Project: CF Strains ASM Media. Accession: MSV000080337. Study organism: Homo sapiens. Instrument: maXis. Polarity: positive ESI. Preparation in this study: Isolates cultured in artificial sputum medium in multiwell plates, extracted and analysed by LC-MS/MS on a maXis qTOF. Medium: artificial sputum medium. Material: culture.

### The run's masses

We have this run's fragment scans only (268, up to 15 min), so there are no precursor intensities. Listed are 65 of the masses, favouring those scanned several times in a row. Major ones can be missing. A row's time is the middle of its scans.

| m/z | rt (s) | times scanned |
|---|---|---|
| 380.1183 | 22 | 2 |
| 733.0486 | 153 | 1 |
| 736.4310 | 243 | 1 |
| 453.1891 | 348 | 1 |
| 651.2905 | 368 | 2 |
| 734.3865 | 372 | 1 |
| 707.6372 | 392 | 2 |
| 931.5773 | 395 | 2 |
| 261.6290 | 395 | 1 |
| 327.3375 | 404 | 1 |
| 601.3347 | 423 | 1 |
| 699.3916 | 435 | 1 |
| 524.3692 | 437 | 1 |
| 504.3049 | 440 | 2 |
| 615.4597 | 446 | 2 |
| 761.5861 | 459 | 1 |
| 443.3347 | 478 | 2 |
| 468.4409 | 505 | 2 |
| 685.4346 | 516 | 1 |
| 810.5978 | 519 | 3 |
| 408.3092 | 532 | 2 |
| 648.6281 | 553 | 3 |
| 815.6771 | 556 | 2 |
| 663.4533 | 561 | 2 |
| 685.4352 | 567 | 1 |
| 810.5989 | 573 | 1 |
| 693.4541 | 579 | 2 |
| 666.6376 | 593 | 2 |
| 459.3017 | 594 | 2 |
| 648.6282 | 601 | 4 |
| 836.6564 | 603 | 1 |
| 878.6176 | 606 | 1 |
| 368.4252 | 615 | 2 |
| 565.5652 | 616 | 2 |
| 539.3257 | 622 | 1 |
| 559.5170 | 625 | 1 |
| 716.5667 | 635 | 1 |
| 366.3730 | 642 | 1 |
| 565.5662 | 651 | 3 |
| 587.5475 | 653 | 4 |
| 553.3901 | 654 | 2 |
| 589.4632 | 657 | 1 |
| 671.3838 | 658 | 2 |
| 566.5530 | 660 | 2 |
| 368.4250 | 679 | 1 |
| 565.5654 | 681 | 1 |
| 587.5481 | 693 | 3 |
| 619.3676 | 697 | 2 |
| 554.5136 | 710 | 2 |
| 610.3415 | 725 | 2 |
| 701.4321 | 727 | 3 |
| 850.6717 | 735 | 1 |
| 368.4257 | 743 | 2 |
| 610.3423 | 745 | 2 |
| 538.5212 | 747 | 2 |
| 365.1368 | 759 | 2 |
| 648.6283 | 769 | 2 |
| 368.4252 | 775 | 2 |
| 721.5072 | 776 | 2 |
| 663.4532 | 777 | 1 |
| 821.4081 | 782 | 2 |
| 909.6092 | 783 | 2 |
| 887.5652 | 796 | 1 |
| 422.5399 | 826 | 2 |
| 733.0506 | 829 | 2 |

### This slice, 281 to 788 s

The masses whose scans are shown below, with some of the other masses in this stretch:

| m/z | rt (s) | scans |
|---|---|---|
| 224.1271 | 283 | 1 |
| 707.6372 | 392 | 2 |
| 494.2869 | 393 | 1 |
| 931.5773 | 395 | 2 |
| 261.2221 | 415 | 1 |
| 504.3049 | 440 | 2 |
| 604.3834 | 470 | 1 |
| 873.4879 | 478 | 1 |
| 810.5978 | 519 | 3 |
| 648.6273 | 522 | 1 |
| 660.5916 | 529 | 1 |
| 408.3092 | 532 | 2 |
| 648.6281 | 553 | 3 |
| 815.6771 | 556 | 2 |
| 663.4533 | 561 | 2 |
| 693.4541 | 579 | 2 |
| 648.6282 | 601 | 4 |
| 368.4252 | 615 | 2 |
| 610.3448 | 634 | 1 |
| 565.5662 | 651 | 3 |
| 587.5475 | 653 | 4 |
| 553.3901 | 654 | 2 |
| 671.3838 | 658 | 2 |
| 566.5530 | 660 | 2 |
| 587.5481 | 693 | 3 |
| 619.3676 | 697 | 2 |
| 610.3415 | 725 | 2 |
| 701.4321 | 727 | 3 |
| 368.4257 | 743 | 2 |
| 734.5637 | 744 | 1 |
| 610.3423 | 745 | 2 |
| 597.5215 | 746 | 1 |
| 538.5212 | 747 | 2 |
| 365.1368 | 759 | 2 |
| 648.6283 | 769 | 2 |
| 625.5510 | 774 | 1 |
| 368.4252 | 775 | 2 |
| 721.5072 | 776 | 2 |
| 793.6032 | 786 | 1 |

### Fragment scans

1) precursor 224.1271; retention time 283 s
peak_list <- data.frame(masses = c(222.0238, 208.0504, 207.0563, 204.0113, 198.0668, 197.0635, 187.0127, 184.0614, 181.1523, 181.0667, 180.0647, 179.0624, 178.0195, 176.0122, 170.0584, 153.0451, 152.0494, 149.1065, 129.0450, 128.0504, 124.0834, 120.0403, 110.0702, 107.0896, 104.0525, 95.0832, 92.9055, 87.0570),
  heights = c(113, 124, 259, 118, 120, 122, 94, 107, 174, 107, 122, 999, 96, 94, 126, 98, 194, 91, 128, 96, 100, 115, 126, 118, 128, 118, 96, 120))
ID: Precursor loses C5H7NO3 to 95.0832. Formula: undetermined. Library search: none.

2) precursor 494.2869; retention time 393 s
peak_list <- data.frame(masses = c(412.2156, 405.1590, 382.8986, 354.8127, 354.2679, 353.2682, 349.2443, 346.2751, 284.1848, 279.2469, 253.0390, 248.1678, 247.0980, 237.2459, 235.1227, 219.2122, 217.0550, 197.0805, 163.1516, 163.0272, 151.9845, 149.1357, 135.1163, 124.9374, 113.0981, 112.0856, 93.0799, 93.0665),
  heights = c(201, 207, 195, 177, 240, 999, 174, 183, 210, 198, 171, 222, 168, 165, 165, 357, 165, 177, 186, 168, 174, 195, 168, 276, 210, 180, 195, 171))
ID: Tentatively the lipid PE 18:1 (C23H44NO8P, [M+H]+).

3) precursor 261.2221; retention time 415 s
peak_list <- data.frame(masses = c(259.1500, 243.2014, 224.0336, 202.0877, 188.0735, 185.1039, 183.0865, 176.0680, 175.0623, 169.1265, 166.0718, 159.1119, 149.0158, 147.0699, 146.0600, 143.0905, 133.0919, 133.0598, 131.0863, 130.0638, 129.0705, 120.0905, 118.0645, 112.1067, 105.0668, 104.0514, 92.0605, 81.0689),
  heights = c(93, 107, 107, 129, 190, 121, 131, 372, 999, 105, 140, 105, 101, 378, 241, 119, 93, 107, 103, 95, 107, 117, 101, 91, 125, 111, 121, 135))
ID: Small ions: 131.0863 C10H11+. Formula: undetermined. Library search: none.

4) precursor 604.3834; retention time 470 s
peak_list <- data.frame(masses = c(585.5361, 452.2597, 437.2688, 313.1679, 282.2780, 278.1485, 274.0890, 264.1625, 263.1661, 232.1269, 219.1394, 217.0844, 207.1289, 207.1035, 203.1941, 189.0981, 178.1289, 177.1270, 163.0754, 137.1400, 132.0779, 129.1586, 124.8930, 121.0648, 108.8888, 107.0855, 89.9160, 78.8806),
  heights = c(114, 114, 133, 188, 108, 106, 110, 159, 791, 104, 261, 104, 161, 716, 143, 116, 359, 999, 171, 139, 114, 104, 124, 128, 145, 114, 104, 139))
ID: Ion formula probably C34H54NO8+. (p = 0.74). Likely class: Benzene and substituted derivatives.
Annotated peaks: m/z 282.2780 C18H36NO+; m/z 263.1661 C16H23O3+; m/z 219.1394 C14H19O2+; m/z 217.0844 C13H13O3+; m/z 177.1270 C12H17O+; m/z 163.0754 C10H11O2+; m/z 121.0648 C8H9O+; m/z 107.0855 C8H11+

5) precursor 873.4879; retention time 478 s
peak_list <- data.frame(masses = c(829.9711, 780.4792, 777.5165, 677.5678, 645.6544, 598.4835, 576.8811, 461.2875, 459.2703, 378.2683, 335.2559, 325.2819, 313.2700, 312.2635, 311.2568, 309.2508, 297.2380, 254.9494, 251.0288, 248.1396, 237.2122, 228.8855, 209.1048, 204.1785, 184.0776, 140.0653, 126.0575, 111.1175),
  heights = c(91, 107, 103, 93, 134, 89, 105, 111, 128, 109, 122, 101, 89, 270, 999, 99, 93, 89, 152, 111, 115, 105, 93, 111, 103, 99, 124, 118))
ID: Small ions: 111.1175 C8H15+. Formula: undetermined. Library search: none.

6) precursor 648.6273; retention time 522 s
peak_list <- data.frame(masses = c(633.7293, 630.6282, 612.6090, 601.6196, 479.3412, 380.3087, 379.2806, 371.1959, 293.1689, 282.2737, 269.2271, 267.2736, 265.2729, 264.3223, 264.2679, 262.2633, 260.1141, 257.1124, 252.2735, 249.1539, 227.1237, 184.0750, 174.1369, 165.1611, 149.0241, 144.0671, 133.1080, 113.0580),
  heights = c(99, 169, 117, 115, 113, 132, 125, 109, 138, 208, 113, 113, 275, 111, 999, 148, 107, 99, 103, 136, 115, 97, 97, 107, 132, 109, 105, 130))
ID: Likely the lipid Cer 42:2;O2 (C42H81NO3, [M+H]+). Much of the strong signal is not assigned to this ion.

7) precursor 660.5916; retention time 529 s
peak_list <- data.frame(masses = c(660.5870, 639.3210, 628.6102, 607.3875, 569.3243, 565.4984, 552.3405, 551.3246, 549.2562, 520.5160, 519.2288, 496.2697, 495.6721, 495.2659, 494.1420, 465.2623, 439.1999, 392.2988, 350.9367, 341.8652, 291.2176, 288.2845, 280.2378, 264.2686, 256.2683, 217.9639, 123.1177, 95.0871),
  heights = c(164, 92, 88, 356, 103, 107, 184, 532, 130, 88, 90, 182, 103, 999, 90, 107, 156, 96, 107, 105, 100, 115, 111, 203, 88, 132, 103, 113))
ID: Ion formula probably C42H78NO4+. Much of the strong signal is not assigned to this ion.

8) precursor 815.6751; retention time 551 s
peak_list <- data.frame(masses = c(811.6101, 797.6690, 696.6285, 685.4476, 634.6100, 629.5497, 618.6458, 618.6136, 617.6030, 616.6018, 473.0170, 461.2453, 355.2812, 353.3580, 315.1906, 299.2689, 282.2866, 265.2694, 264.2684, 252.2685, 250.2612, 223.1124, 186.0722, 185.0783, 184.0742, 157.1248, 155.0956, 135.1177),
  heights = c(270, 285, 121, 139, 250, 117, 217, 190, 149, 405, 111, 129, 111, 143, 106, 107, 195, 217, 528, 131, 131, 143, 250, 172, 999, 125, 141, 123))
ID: Precursor loses H2O to 797.6690. Small ions: 135.1177 C10H15+. Formula: undetermined. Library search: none.

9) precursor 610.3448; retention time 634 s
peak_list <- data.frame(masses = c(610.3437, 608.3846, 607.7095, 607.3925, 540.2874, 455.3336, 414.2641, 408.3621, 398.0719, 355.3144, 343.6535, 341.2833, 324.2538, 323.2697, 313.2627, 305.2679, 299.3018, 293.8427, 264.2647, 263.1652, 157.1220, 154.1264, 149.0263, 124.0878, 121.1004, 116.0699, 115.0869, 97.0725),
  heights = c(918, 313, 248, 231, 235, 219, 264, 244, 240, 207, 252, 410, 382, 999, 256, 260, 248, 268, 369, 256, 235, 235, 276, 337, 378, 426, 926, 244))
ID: Small ions: 116.0699 C5H10NO2+, 115.0869 C5H11N2O+. Formula: undetermined. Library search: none.

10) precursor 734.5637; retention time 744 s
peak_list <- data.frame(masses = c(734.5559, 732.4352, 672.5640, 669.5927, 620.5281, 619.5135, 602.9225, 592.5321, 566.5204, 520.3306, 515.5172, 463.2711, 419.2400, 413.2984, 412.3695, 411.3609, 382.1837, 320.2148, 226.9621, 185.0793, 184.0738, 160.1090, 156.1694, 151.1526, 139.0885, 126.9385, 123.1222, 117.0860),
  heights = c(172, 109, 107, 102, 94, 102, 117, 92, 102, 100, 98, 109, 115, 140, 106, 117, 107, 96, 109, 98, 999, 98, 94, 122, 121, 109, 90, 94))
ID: Ranked ion formulas (unconfirmed): C40H82NO6P2+, score 0.09. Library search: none.

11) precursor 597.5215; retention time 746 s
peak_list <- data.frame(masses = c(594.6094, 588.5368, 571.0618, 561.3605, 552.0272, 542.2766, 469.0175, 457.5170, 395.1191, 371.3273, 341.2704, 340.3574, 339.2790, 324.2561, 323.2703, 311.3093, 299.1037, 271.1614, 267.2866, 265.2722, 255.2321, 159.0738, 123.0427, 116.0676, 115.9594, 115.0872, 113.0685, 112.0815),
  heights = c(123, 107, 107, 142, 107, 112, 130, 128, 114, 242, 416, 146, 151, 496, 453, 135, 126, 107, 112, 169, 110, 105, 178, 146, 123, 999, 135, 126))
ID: Small ions: 115.0872 C5H11N2O+. Ranked ion formulas (unconfirmed): C35H69N2O5+, score 0.20. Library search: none.

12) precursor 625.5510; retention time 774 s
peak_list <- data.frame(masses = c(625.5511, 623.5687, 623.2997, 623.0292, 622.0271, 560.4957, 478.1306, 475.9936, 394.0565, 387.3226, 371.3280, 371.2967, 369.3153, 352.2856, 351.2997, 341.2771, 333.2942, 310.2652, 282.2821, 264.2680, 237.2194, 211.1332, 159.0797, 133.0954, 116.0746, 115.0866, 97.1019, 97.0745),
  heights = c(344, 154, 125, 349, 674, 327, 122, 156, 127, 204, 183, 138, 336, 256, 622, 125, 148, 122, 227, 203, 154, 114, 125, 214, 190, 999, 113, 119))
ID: Ion formula probably C37H73N2O5+.

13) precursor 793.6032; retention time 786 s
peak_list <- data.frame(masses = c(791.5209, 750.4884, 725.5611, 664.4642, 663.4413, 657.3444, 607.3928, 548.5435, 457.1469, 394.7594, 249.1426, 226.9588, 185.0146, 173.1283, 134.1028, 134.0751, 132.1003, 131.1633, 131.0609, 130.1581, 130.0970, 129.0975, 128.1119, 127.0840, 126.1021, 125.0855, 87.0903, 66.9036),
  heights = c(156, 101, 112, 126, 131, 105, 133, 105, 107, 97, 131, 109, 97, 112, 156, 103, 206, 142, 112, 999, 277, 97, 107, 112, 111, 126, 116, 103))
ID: Small ions: 130.1581 C8H20N+, 87.0903 C4H11N2+. Formula: undetermined. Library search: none.

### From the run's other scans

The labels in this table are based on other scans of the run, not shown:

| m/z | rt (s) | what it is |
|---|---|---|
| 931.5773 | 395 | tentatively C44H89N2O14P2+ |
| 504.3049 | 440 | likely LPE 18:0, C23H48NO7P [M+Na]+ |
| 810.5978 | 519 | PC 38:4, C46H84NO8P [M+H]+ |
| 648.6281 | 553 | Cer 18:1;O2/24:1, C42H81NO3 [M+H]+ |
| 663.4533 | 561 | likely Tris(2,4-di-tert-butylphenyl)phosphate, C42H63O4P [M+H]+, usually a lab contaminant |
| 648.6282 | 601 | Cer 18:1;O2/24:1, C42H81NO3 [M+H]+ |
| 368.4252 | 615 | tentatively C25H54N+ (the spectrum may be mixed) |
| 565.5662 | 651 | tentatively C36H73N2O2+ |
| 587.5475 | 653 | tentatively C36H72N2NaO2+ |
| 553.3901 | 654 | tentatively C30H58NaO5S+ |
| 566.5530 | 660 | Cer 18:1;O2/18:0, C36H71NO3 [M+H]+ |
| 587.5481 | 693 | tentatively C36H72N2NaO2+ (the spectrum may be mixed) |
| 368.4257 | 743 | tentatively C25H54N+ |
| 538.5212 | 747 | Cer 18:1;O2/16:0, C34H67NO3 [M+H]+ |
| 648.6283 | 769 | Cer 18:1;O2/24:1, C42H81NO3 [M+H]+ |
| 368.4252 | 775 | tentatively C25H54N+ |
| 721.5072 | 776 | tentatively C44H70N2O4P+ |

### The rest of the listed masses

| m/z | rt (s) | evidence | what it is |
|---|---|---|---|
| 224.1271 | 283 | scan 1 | no label |
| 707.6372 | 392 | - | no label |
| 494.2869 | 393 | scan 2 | tentatively PE 18:1, C23H44NO8P [M+H]+ |
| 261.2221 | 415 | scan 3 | no label |
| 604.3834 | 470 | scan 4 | tentatively C34H54NO8+ |
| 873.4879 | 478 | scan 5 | no label |
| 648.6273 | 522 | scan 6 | likely Cer 42:2;O2, C42H81NO3 [M+H]+ (the spectrum may be mixed) |
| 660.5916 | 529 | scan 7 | tentatively C42H78NO4+ (the spectrum may be mixed) |
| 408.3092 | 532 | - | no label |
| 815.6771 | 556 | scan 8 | no label |
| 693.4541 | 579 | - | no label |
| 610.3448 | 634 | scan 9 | no label |
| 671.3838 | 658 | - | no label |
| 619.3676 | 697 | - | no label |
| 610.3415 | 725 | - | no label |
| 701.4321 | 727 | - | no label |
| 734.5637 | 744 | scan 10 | no label |
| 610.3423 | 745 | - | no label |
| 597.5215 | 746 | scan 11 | no label |
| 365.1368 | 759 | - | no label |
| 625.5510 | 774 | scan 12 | tentatively C37H73N2O5+ |
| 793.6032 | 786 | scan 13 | no label |